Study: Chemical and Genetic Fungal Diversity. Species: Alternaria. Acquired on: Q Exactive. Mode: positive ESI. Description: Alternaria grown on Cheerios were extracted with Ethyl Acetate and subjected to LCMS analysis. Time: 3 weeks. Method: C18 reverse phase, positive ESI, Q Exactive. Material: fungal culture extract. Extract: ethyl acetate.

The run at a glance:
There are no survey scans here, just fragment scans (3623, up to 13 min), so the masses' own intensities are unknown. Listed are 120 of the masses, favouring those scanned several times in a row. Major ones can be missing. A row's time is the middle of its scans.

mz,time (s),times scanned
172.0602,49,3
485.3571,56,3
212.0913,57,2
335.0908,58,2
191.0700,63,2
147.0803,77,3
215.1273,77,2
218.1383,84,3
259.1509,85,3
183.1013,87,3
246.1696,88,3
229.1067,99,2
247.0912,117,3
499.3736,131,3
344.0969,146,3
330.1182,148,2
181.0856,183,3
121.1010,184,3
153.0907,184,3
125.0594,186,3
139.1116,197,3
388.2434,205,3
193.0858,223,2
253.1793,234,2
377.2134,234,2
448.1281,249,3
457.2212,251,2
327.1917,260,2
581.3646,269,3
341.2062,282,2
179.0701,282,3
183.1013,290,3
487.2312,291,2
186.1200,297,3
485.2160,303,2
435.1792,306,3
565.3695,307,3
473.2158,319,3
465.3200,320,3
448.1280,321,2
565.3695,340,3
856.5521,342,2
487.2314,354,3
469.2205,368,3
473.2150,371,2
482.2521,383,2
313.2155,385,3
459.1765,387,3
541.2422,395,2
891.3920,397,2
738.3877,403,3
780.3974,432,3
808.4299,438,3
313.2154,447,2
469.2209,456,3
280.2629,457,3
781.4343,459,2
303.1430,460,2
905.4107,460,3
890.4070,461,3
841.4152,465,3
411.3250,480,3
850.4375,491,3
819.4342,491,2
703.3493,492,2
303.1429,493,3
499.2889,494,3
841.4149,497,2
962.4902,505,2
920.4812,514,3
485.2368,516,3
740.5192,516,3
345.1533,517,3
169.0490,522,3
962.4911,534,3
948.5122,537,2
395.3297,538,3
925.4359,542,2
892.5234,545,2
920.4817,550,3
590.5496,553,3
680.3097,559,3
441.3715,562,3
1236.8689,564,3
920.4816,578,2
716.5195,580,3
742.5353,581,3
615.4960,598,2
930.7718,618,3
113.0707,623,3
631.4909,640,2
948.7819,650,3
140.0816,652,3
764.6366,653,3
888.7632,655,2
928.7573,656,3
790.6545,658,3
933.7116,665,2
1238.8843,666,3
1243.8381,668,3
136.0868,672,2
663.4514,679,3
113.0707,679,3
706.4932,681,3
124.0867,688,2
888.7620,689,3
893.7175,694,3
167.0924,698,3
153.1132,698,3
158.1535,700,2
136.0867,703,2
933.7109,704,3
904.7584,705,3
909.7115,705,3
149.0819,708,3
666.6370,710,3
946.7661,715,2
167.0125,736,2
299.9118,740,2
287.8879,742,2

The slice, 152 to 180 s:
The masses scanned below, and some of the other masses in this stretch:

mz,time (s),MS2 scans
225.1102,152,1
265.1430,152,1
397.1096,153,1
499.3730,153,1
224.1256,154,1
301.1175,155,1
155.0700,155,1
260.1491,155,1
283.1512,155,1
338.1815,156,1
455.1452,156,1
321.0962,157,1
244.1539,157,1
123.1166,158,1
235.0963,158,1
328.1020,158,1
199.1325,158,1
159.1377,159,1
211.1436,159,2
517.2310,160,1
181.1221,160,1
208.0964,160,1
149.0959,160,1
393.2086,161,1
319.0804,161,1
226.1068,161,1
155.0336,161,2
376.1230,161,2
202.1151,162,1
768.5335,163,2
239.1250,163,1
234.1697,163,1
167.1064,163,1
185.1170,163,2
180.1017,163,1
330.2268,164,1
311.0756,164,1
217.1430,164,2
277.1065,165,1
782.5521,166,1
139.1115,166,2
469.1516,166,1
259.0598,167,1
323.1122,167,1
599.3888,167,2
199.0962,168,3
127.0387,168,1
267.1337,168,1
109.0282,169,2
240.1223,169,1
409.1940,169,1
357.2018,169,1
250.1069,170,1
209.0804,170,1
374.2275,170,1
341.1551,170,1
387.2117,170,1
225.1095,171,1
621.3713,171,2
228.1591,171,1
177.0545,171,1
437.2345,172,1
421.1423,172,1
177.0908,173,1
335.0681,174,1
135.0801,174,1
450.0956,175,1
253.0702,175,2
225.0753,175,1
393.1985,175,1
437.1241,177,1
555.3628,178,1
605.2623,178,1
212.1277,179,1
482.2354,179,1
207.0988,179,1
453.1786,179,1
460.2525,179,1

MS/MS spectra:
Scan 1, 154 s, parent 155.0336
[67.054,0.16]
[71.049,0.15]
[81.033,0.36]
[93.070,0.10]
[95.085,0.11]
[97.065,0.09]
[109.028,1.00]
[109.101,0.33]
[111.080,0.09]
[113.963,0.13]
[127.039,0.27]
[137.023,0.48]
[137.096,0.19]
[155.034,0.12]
Likely formula C7H6O4 ([M+H]+, ion C7H7O4+). Confidence 0.87.
Peak assignments: m/z 67.054 C5H7+ | m/z 71.049 C4H7O+ | m/z 81.033 C5H5O+ | m/z 109.028 C6H5O2+ | m/z 127.039 C6H7O3+ | m/z 137.023 C7H5O3+ | m/z 155.034 C7H7O4+ (precursor)

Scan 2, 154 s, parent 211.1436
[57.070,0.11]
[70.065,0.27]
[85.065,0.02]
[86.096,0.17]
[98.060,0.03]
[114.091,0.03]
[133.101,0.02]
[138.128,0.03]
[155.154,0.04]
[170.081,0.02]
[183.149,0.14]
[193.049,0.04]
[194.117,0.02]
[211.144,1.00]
Tentative: Cyclo(proline-leucine) (C11H18N2O2, [M+H]+), CC(C)CC1N=C(O)C2CCCN2C1=O, or a close isomer.
Peak assignments: m/z 70.065 C4H8N+ | m/z 86.096 C5H12N+ | m/z 98.060 C5H8NO+ | m/z 114.091 C6H12NO+ | m/z 138.128 C9H16N+ | m/z 155.154 C9H19N2+ | m/z 183.149 C10H19N2O+ | m/z 194.117 C11H16NO2+ | m/z 211.144 C11H19N2O2+ (precursor)

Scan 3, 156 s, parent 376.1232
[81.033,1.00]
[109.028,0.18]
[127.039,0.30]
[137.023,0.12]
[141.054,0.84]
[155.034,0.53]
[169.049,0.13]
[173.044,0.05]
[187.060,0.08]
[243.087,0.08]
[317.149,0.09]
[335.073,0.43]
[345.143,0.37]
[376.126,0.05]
Likely formula C15H18O10 ([M+NH4]+, ion C15H22NO10+). Confidence 0.74.
Peak assignments: m/z 81.033 C5H5O+ | m/z 109.028 C6H5O2+ | m/z 127.039 C6H7O3+ | m/z 137.023 C7H5O3+ | m/z 141.054 C7H9O3+ | m/z 155.034 C7H7O4+ | m/z 169.049 C8H9O4+ | m/z 173.044 C7H9O5+ | m/z 187.060 C8H11O5+ | m/z 243.087 C11H15O6+ | m/z 376.126 C15H22NO10+ (precursor)

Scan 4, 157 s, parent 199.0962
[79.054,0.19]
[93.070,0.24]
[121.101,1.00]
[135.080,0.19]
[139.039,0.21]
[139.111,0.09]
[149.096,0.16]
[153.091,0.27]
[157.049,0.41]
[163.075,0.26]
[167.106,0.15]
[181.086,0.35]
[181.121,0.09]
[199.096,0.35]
Composition C10H15O4+; not identified further. Confidence 1.00.
Peak assignments: m/z 79.054 C6H7+ | m/z 93.070 C7H9+ | m/z 121.101 C9H13+ | m/z 135.080 C9H11O+ | m/z 139.039 C7H7O3+ | m/z 153.091 C9H13O2+ | m/z 157.049 C7H9O4+ | m/z 163.075 C10H11O2+ | m/z 181.086 C10H13O3+ | m/z 199.096 C10H15O4+ (precursor)

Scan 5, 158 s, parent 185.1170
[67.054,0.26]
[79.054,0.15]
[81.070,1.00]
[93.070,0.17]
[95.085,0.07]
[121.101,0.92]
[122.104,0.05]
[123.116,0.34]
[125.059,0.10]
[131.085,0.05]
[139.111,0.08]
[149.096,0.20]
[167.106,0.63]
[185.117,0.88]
Composition C10H17O3+; not identified further. Confidence 1.00.
Peak assignments: m/z 67.054 C5H7+ | m/z 79.054 C6H7+ | m/z 81.070 C6H9+ | m/z 93.070 C7H9+ | m/z 95.085 C7H11+ | m/z 121.101 C9H13+ | m/z 123.116 C9H15+ | m/z 125.059 C7H9O2+ | m/z 131.085 C10H11+ | m/z 139.111 C9H15O+ | m/z 149.096 C10H13O+ | m/z 167.106 C10H15O2+ | m/z 185.117 C10H17O3+ (precursor)

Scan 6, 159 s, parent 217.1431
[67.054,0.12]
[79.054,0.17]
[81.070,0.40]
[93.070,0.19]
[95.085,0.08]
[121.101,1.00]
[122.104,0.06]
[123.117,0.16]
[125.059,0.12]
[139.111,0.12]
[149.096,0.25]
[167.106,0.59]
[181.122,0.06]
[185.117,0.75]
Likely formula C11H20O4 ([M+H]+, ion C11H21O4+). Confidence 0.98.
Peak assignments: m/z 67.054 C5H7+ | m/z 79.054 C6H7+ | m/z 81.070 C6H9+ | m/z 93.070 C7H9+ | m/z 95.085 C7H11+ | m/z 121.101 C9H13+ | m/z 123.117 C9H15+ | m/z 139.111 C9H15O+ | m/z 149.096 C10H13O+ | m/z 167.106 C10H15O2+ | m/z 181.122 C11H17O2+ | m/z 185.117 C10H17O3+

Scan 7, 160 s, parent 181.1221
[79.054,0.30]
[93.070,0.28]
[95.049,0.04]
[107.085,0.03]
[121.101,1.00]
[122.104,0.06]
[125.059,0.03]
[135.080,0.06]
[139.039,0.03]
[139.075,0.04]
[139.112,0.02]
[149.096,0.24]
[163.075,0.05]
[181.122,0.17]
Elutes with scan 6, and the two masses fit one molecule, C11H20O4, as [M+H]+ there and [M+H-2H2O]+ here. That would make the ion C11H17O2+.
Peak assignments: m/z 79.054 C6H7+ | m/z 93.070 C7H9+ | m/z 121.101 C9H13+ | m/z 135.080 C9H11O+ | m/z 139.075 C8H11O2+ | m/z 149.096 C10H13O+ | m/z 181.122 C11H17O2+ (precursor)

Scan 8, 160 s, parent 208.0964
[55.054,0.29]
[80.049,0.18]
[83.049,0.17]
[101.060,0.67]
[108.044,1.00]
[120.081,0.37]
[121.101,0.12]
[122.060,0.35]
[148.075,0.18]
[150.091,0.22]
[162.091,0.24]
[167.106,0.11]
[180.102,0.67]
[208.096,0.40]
Composition C11H14NO3+; not identified further. Confidence 0.99.
Peak assignments: m/z 55.054 C4H7+ | m/z 80.049 C5H6N+ | m/z 83.049 C5H7O+ | m/z 101.060 C5H9O2+ | m/z 108.044 C6H6NO+ | m/z 120.081 C8H10N+ | m/z 121.101 C9H13+ | m/z 122.060 C7H8NO+ | m/z 148.075 C9H10NO+ | m/z 150.091 C9H12NO+ | m/z 162.091 C10H12NO+ | m/z 180.102 C10H14NO2+ | m/z 208.096 C11H14NO3+ (precursor)

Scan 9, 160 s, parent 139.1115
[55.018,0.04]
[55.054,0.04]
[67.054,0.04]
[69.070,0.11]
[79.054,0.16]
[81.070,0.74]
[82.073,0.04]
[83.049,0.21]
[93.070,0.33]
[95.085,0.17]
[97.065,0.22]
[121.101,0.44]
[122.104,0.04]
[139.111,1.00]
Composition C9H15O+; not identified further. Confidence 1.00.
Peak assignments: m/z 55.018 C3H3O+ | m/z 55.054 C4H7+ | m/z 67.054 C5H7+ | m/z 69.070 C5H9+ | m/z 79.054 C6H7+ | m/z 81.070 C6H9+ | m/z 83.049 C5H7O+ | m/z 93.070 C7H9+ | m/z 95.085 C7H11+ | m/z 97.065 C6H9O+ | m/z 121.101 C9H13+ | m/z 139.111 C9H15O+ (precursor)

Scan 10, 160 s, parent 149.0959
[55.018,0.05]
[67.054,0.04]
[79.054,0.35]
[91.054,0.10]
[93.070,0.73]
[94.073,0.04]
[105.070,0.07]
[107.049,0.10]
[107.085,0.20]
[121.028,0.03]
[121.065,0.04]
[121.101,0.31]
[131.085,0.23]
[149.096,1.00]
Composition C10H13O+; not identified further. Confidence 1.00.
Peak assignments: m/z 55.018 C3H3O+ | m/z 67.054 C5H7+ | m/z 79.054 C6H7+ | m/z 91.054 C7H7+ | m/z 93.070 C7H9+ | m/z 105.070 C8H9+ | m/z 107.049 C7H7O+ | m/z 107.085 C8H11+ | m/z 121.065 C8H9O+ | m/z 121.101 C9H13+ | m/z 131.085 C10H11+ | m/z 149.096 C10H13O+ (precursor)

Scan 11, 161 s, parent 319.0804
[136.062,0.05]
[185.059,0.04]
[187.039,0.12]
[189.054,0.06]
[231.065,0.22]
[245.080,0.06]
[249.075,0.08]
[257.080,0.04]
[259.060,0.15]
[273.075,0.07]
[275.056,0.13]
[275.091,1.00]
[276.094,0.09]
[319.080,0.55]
Likely formula C16H14O7 ([M+H]+, ion C16H15O7+). Confidence 0.89.
Peak assignments: m/z 185.059 C12H9O2+ | m/z 187.039 C11H7O3+ | m/z 189.054 C11H9O3+ | m/z 231.065 C13H11O4+ | m/z 245.080 C14H13O4+ | m/z 249.075 C13H13O5+ | m/z 257.080 C15H13O4+ | m/z 259.060 C14H11O5+ | m/z 273.075 C15H13O5+ | m/z 275.091 C15H15O5+ | m/z 319.080 C16H15O7+ (precursor)

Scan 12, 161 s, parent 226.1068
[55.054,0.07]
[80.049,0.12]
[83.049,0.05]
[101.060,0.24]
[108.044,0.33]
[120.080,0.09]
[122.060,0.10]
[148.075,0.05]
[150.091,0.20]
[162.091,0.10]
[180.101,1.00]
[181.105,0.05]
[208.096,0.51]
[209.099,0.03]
Likely formula C11H15NO4 ([M+H]+, ion C11H16NO4+). Confidence 1.00.
Peak assignments: m/z 55.054 C4H7+ | m/z 80.049 C5H6N+ | m/z 83.049 C5H7O+ | m/z 101.060 C5H9O2+ | m/z 108.044 C6H6NO+ | m/z 120.080 C8H10N+ | m/z 122.060 C7H8NO+ | m/z 148.075 C9H10NO+ | m/z 150.091 C9H12NO+ | m/z 162.091 C10H12NO+ | m/z 180.101 C10H14NO2+ | m/z 208.096 C11H14NO3+
Structure candidates for C11H15NO4 [M+H]+, most likely first: 5-[2-formyl-5-(hydroxymethyl)pyrrol-1-yl]pentanoic acid, O=Cc1ccc(CO)n1CCCCC(=O)O (in silico): 11% | not listed: 89%

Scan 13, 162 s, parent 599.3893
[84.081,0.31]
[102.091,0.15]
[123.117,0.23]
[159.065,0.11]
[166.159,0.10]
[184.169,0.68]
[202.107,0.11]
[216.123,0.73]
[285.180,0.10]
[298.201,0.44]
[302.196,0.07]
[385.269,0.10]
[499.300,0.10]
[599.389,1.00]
Ion formula probably C31H55N2O9+. Confidence 0.67.
Peak assignments: m/z 84.081 C5H10N+ | m/z 102.091 C5H12NO+ | m/z 123.117 C9H15+ | m/z 159.065 C7H11O4+ | m/z 166.159 C11H20N+ | m/z 184.169 C11H22NO+ | m/z 202.107 C9H16NO4+ | m/z 216.123 C10H18NO4+ | m/z 285.180 C14H25N2O4+ | m/z 298.201 C16H28NO4+ | m/z 302.196 C15H28NO5+ | m/z 385.269 C20H37N2O5+ | m/z 499.300 C25H43N2O8+ | m/z 599.389 C31H55N2O9+ (precursor)

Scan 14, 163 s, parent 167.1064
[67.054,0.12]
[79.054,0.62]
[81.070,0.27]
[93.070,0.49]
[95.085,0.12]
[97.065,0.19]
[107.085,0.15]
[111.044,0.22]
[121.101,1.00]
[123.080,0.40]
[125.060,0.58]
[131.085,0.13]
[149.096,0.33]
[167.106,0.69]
Composition C10H15O2+; not identified further. Confidence 1.00.
Peak assignments: m/z 67.054 C5H7+ | m/z 79.054 C6H7+ | m/z 81.070 C6H9+ | m/z 93.070 C7H9+ | m/z 95.085 C7H11+ | m/z 97.065 C6H9O+ | m/z 107.085 C8H11+ | m/z 111.044 C6H7O2+ | m/z 121.101 C9H13+ | m/z 123.080 C8H11O+ | m/z 125.060 C7H9O2+ | m/z 131.085 C10H11+ | m/z 149.096 C10H13O+ | m/z 167.106 C10H15O2+ (precursor)

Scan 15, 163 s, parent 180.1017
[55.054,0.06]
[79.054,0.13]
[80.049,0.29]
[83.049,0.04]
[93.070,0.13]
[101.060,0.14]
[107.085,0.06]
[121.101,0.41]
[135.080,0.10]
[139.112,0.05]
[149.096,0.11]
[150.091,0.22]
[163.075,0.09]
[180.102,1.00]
Composition C10H14NO2+; not identified further. Confidence 0.99.
Peak assignments: m/z 55.054 C4H7+ | m/z 79.054 C6H7+ | m/z 80.049 C5H6N+ | m/z 83.049 C5H7O+ | m/z 93.070 C7H9+ | m/z 101.060 C5H9O2+ | m/z 107.085 C8H11+ | m/z 121.101 C9H13+ | m/z 135.080 C9H11O+ | m/z 150.091 C9H12NO+ | m/z 163.075 C10H11O2+ | m/z 180.102 C10H14NO2+ (precursor)

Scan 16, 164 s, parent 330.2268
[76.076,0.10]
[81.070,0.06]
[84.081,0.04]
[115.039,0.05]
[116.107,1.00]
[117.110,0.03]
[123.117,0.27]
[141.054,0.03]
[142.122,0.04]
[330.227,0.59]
Likely formula C17H31NO5 ([M+H]+, ion C17H32NO5+). Confidence 0.97.
Peak assignments: m/z 76.076 C3H10NO+ | m/z 81.070 C6H9+ | m/z 84.081 C5H10N+ | m/z 115.039 C5H7O3+ | m/z 116.107 C6H14NO+ | m/z 123.117 C9H15+ | m/z 142.122 C8H16NO+ | m/z 330.227 C17H32NO5+ (precursor)
Structure candidates for C17H31NO5 [M+H]+, most likely first: COCCN1C(C)(C)CC(OC(=O)CCCC(=O)O)CC1(C)C (in silico): 9% | COCCN1C(C)(C)CC(OC(=O)CCC(=O)OC)CC1(C)C (in silico): 6% | not listed: 85%

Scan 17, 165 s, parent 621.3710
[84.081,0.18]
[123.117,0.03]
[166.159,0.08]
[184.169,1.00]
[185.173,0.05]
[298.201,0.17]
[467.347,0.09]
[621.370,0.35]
Fragments with one fitting formula: 166.159 C11H20N+, 84.081 C5H10N+. Commonly read as 84.081 (lysine or pipecolate immonium), though other structures fit.

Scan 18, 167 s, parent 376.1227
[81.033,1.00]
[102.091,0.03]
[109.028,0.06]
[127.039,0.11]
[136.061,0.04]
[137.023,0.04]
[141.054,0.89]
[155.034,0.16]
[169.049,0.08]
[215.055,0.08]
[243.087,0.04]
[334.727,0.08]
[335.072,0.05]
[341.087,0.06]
Likely formula C15H18O10 ([M+NH4]+, ion C15H22NO10+). Confidence 0.85.
Peak assignments: m/z 81.033 C5H5O+ | m/z 109.028 C6H5O2+ | m/z 127.039 C6H7O3+ | m/z 141.054 C7H9O3+ | m/z 155.034 C7H7O4+ | m/z 169.049 C8H9O4+ | m/z 215.055 C9H11O6+ | m/z 341.087 C15H17O9+

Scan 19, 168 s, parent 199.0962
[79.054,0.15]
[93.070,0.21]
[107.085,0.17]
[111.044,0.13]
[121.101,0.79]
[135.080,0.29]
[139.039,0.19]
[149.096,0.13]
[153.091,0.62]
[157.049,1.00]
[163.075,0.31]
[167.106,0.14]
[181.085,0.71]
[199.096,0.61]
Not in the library, but it fragments like Frequentin (CCCC=CC=CC1CC(O)C(O)C(=O)C1C=O) offset by -54.0470 = -C4H6. That gives C10H14O4 ([M+H]+). The formula is firmer than the structure.
Peak assignments: m/z 79.054 C6H7+ | m/z 93.070 C7H9+ | m/z 107.085 C8H11+ | m/z 111.044 C6H7O2+ | m/z 121.101 C9H13+ | m/z 135.080 C9H11O+ | m/z 139.039 C7H7O3+ | m/z 153.091 C9H13O2+ | m/z 157.049 C7H9O4+ | m/z 163.075 C10H11O2+ | m/z 181.085 C10H13O3+ | m/z 199.096 C10H15O4+ (precursor)

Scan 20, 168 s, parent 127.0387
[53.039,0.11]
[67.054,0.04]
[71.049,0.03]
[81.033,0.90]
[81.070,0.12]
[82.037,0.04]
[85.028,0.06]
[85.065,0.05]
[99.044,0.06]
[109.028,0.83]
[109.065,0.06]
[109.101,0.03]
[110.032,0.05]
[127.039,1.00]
Composition C6H7O3+; not identified further. Confidence 1.00.
Peak assignments: m/z 53.039 C4H5+ | m/z 81.033 C5H5O+ | m/z 85.028 C4H5O2+ | m/z 99.044 C5H7O2+ | m/z 109.028 C6H5O2+ | m/z 127.039 C6H7O3+ (precursor)

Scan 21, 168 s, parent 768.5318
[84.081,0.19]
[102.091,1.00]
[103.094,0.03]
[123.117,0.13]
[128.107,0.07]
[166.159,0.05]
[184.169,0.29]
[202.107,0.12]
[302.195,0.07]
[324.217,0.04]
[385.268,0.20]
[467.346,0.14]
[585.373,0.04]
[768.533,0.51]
Fragments with one fitting formula: 128.107 C7H14NO+, 123.117 C9H15+, 102.091 C5H12NO+, 84.081 C5H10N+. Commonly read as 84.081 (lysine or pipecolate immonium), though other structures fit.

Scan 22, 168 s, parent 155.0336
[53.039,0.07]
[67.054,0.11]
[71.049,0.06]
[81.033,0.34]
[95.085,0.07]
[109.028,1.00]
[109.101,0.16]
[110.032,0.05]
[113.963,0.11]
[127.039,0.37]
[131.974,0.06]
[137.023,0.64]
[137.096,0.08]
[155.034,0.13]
Composition C7H7O4+; not identified further. Confidence 1.00.
Peak assignments: m/z 53.039 C4H5+ | m/z 67.054 C5H7+ | m/z 71.049 C4H7O+ | m/z 81.033 C5H5O+ | m/z 109.028 C6H5O2+ | m/z 127.039 C6H7O3+ | m/z 137.023 C7H5O3+ | m/z 155.034 C7H7O4+ (precursor)

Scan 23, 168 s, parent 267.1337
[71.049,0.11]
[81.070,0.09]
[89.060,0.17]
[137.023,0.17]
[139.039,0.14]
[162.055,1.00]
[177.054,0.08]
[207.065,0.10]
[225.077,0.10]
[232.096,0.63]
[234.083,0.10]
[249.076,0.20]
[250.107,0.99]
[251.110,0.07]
Likely formula C13H15NO4 ([M+NH4]+, ion C13H19N2O4+). Confidence 0.86.
Peak assignments: m/z 71.049 C4H7O+ | m/z 81.070 C6H9+ | m/z 89.060 C4H9O2+ | m/z 137.023 C7H5O3+ | m/z 139.039 C7H7O3+ | m/z 162.055 C9H8NO2+ | m/z 177.054 C10H9O3+ | m/z 207.065 C11H11O4+ | m/z 232.096 C13H14NO3+ | m/z 250.107 C13H16NO4+

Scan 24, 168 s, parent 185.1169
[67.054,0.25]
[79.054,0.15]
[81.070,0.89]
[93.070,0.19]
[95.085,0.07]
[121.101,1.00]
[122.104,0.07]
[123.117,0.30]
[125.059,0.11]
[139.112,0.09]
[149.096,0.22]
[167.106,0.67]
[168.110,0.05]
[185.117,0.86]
Composition C10H17O3+; not identified further. Confidence 1.00.
Peak assignments: m/z 67.054 C5H7+ | m/z 79.054 C6H7+ | m/z 81.070 C6H9+ | m/z 93.070 C7H9+ | m/z 95.085 C7H11+ | m/z 121.101 C9H13+ | m/z 123.117 C9H15+ | m/z 125.059 C7H9O2+ | m/z 139.112 C9H15O+ | m/z 149.096 C10H13O+ | m/z 167.106 C10H15O2+ | m/z 185.117 C10H17O3+ (precursor)

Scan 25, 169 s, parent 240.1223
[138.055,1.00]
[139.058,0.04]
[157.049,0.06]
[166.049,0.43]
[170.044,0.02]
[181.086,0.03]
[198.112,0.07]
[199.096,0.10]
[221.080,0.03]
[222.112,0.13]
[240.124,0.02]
Likely formula C12H17NO4 ([M+H]+, ion C12H18NO4+). Confidence 0.95.
Peak assignments: m/z 138.055 C7H8NO2+ | m/z 157.049 C7H9O4+ | m/z 166.049 C8H8NO3+ | m/z 198.112 C10H16NO3+ | m/z 199.096 C10H15O4+ | m/z 222.112 C12H16NO3+ | m/z 240.124 C12H18NO4+ (precursor)

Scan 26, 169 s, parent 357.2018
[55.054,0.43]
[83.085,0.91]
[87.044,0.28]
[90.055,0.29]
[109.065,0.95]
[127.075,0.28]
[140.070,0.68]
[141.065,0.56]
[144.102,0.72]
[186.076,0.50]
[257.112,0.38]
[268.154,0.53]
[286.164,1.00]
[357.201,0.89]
Ion formula probably C17H29N2O6+. Confidence 0.77.
Peak assignments: m/z 55.054 C4H7+ | m/z 83.085 C6H11+ | m/z 87.044 C4H7O2+ | m/z 90.055 C3H8NO2+ | m/z 109.065 C7H9O+ | m/z 127.075 C7H11O2+ | m/z 140.070 C7H10NO2+ | m/z 141.065 C6H9N2O2+ | m/z 144.102 C7H14NO2+ | m/z 186.076 C8H12NO4+ | m/z 257.112 C11H17N2O5+ | m/z 268.154 C14H22NO4+ | m/z 286.164 C14H24NO5+ | m/z 357.201 C17H29N2O6+ (precursor)

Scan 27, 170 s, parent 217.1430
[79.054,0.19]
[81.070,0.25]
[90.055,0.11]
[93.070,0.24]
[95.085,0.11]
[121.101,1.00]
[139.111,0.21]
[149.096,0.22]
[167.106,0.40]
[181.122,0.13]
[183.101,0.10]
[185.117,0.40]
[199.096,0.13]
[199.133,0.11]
Likely formula C11H20O4 ([M+H]+, ion C11H21O4+). Confidence 0.96.
Peak assignments: m/z 79.054 C6H7+ | m/z 81.070 C6H9+ | m/z 93.070 C7H9+ | m/z 95.085 C7H11+ | m/z 121.101 C9H13+ | m/z 139.111 C9H15O+ | m/z 149.096 C10H13O+ | m/z 167.106 C10H15O2+ | m/z 181.122 C11H17O2+ | m/z 183.101 C10H15O3+ | m/z 185.117 C10H17O3+ | m/z 199.133 C11H19O3+

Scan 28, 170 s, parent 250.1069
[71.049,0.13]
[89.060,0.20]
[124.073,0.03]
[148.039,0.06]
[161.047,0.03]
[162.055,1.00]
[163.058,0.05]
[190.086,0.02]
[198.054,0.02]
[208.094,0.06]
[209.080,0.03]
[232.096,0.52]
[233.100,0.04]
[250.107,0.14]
Appears at about the same time as scan 23, and the two masses fit one molecule, C13H15NO4, as [M+NH4]+ there and [M+H]+ here. That would make the ion C13H16NO4+.
Peak assignments: m/z 71.049 C4H7O+ | m/z 89.060 C4H9O2+ | m/z 148.039 C8H6NO2+ | m/z 162.055 C9H8NO2+ | m/z 232.096 C13H14NO3+ | m/z 250.107 C13H16NO4+ (precursor)

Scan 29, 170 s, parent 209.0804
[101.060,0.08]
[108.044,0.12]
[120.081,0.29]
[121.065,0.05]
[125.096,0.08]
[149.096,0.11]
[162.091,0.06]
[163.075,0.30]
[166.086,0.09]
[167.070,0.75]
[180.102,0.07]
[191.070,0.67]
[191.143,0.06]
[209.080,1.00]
Mass differences fit H2O to 191.070, C2H2O to 167.070, CH2O2 to 163.075. Formula candidates: C11H13O4+ 0.96. The first would be C11H12O4 as [M+H]+. Assuming C11H13O4+: fragment formulas: 191.070 C11H11O3+, 167.070 C9H11O3+, 163.075 C10H11O2+, 125.096 C8H13O+, 121.065 C8H9O+, 101.060 C5H9O2+.

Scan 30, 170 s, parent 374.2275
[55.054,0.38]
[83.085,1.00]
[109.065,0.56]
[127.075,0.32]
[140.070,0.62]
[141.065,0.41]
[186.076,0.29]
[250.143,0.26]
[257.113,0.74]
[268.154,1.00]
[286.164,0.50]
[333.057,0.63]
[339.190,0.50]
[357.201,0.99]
Likely formula C17H28N2O6 ([M+NH4]+, ion C17H32N3O6+). Confidence 0.93.
Peak assignments: m/z 55.054 C4H7+ | m/z 83.085 C6H11+ | m/z 109.065 C7H9O+ | m/z 127.075 C7H11O2+ | m/z 140.070 C7H10NO2+ | m/z 141.065 C6H9N2O2+ | m/z 186.076 C8H12NO4+ | m/z 250.143 C14H20NO3+ | m/z 257.113 C11H17N2O5+ | m/z 268.154 C14H22NO4+ | m/z 286.164 C14H24NO5+ | m/z 339.190 C17H27N2O5+ | m/z 357.201 C17H29N2O6+

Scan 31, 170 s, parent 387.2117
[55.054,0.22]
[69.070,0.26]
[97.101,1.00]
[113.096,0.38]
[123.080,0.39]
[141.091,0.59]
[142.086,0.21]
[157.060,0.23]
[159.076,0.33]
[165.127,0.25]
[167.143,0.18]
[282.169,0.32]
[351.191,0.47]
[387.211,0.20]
Best formula C18H30N2O7 as [M+H]+; not identified further.
Peak assignments: m/z 55.054 C4H7+ | m/z 69.070 C5H9+ | m/z 97.101 C7H13+ | m/z 113.096 C7H13O+ | m/z 123.080 C8H11O+ | m/z 141.091 C8H13O2+ | m/z 142.086 C7H12NO2+ | m/z 157.060 C6H9N2O3+ | m/z 159.076 C6H11N2O3+ | m/z 165.127 C11H17O+ | m/z 167.143 C11H19O+ | m/z 282.169 C15H24NO4+ | m/z 351.191 C18H27N2O5+ | m/z 387.211 C18H31N2O7+ (precursor)

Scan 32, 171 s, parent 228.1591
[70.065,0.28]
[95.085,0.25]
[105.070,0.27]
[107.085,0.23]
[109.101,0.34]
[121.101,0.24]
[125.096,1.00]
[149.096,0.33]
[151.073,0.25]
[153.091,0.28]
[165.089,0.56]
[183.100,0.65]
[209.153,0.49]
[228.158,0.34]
Composition C12H22NO3+; not identified further. Confidence 1.00.
Peak assignments: m/z 95.085 C7H11+ | m/z 105.070 C8H9+ | m/z 107.085 C8H11+ | m/z 109.101 C8H13+ | m/z 121.101 C9H13+ | m/z 125.096 C8H13O+ | m/z 149.096 C10H13O+ | m/z 153.091 C9H13O2+ | m/z 183.100 C10H15O3+ | m/z 228.158 C12H22NO3+ (precursor)

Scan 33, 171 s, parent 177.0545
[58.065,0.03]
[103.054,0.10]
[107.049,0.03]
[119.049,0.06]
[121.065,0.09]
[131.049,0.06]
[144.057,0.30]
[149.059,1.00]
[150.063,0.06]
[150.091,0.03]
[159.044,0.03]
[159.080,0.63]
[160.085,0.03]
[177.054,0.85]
Composition C10H9O3+; not identified further. Confidence 0.99.
Peak assignments: m/z 103.054 C8H7+ | m/z 119.049 C8H7O+ | m/z 121.065 C8H9O+ | m/z 131.049 C9H7O+ | m/z 149.059 C9H9O2+ | m/z 177.054 C10H9O3+ (precursor)

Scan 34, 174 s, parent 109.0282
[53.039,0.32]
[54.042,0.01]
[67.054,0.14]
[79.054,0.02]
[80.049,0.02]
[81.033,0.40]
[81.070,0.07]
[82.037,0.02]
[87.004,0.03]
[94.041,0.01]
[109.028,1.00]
Tentatively 5-Hydroxymethyl-2-furancarboxaldehyde, O=Cc1ccc(CO)o1 (C6H6O3, [M+H-H2O]+). Confidence 0.53.
Peak assignments: m/z 53.039 C4H5+ | m/z 81.033 C5H5O+ | m/z 109.028 C6H5O2+ (precursor)
Structure candidates, most likely first: 5-Hydroxymethyl-2-furancarboxaldehyde, O=Cc1ccc(CO)o1 as [M+H-H2O]+: 53% | 1,4-benzoquinone, O=C1C=CC(=O)C=C1 as [M+H]+: 4% | not listed: 43%

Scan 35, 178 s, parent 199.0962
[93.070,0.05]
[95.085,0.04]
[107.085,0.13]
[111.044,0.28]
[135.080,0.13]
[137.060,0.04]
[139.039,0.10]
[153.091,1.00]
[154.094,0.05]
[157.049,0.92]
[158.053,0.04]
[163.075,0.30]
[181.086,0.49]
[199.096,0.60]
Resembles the [M+H]+ spectrum of Frequentin (CCCC=CC=CC1CC(O)C(O)C(=O)C1C=O, m/z 253.1434); the precursor differs by -C4H6. Formula C10H14O4, [M+H]+. The scaffold is a hypothesis.
Peak assignments: m/z 93.070 C7H9+ | m/z 107.085 C8H11+ | m/z 111.044 C6H7O2+ | m/z 135.080 C9H11O+ | m/z 139.039 C7H7O3+ | m/z 153.091 C9H13O2+ | m/z 157.049 C7H9O4+ | m/z 163.075 C10H11O2+ | m/z 181.086 C10H13O3+ | m/z 199.096 C10H15O4+ (precursor)

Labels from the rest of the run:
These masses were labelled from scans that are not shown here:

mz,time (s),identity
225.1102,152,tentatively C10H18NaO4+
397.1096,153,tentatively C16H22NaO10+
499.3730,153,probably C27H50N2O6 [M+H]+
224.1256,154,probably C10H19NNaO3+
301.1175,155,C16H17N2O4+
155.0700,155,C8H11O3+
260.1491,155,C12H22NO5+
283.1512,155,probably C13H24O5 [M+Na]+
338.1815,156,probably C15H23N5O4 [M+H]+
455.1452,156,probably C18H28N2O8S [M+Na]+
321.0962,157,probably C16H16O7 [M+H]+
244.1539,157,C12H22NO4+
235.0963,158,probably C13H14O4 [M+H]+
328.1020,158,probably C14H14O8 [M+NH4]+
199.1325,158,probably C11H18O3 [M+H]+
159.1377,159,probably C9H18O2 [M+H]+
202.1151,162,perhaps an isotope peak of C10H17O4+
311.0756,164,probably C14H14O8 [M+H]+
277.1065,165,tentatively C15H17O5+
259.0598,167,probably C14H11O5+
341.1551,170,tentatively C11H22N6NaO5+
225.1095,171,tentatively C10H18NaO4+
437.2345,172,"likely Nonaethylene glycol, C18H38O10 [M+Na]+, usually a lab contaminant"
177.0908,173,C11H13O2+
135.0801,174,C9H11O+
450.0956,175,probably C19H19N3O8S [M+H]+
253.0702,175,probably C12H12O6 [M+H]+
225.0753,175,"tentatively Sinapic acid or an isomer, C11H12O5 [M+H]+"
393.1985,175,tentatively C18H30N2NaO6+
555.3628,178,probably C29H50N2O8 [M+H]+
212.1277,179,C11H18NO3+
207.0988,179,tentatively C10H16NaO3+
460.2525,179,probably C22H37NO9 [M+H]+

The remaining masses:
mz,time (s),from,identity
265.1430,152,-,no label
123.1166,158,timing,probably [M+H-2H2O]+ of the molecule that gives 159.1377 (C9H18O2)
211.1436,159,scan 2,"tentatively Cyclo(proline-leucine) or an isomer, C11H18N2O2 [M+H]+"
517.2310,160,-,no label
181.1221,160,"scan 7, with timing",probably [M+H-2H2O]+ of the molecule that gives 217.1430 (C11H20O4)
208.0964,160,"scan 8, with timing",probably [M+H-H2O]+ of the molecule that gives 226.1068 (C11H15NO4)
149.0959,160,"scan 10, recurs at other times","C10H13O+ (perhaps background, or a peak's tail)"
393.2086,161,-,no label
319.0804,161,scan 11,probably C16H14O7 [M+H]+
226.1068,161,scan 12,probably C11H15NO4 [M+H]+
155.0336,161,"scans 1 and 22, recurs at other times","probably C7H6O4 [M+H]+ (perhaps background, or a peak's tail)"
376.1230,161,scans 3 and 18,probably C15H18O10 [M+NH4]+
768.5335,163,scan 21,no label
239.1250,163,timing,probably [M+Na]+ of the molecule that gives 217.1430 (C11H20O4)
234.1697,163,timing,probably [M+NH4]+ of the molecule that gives 217.1430 (C11H20O4)
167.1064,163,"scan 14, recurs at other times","C10H15O2+ (perhaps background, or a peak's tail)"
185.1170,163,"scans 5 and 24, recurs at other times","C10H17O3+ (perhaps background, or a peak's tail)"
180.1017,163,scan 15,C10H14NO2+
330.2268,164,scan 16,probably C17H31NO5 [M+H]+
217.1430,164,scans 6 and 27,probably C11H20O4 [M+H]+
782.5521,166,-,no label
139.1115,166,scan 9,C9H15O+
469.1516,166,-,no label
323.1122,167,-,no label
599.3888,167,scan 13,tentatively C31H55N2O9+
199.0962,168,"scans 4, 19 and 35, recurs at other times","probably C10H14O4 [M+H]+ (perhaps background, or a peak's tail)"
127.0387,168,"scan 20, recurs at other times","C6H7O3+ (perhaps background, or a peak's tail)"
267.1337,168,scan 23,probably C13H15NO4 [M+NH4]+
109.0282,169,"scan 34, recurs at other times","tentatively 5-Hydroxymethyl-2-furancarboxaldehyde, C6H6O3 [M+H-H2O]+ (perhaps background, or a peak's tail)"
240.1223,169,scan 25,probably C12H17NO4 [M+H]+
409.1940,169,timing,probably [M+Na]+ of the molecule that gives 387.2117 (C18H30N2O7)
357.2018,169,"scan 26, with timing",probably [M+H]+ of the molecule that gives 374.2275 (C17H28N2O6)
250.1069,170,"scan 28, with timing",probably [M+H]+ of the molecule that gives 267.1337 (C13H15NO4)
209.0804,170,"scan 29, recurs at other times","no label (perhaps background, or a peak's tail)"
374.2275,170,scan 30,probably C17H28N2O6 [M+NH4]+
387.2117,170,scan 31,probably C18H30N2O7 [M+H]+
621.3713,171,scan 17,no label
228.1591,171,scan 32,C12H22NO3+
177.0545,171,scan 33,C10H9O3+
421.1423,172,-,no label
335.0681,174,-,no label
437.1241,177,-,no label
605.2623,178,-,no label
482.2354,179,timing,probably [M+Na]+ of the molecule that gives 460.2525 (C22H37NO9)
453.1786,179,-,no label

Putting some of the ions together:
- At 159 s, 2 masses probably come from one molecule, C9H18O2: 159.1377 [M+H]+ and 123.1166 [M+H-2H2O]+.
- At 161 s, 2 masses probably come from one molecule, C11H15NO4: 226.1068 [M+H]+ and 208.0964 [M+H-H2O]+.
- At 164 s, 4 masses probably come from one molecule, C11H20O4: 217.1430 [M+H]+, 239.1250 [M+Na]+, 234.1697 [M+NH4]+ and 181.1221 [M+H-2H2O]+.
- At 168 s, 2 masses probably come from one molecule, C13H15NO4: 267.1337 [M+NH4]+ and 250.1069 [M+H]+.
- At 170 s, 2 masses probably come from one molecule, C17H28N2O6: 374.2275 [M+NH4]+ and 357.2018 [M+H]+.
- At 170 s, 2 masses probably come from one molecule, C18H30N2O7: 387.2117 [M+H]+ and 409.1940 [M+Na]+.
- At 179 s, 2 masses probably come from one molecule, C22H37NO9: 460.2525 [M+H]+ and 482.2354 [M+Na]+.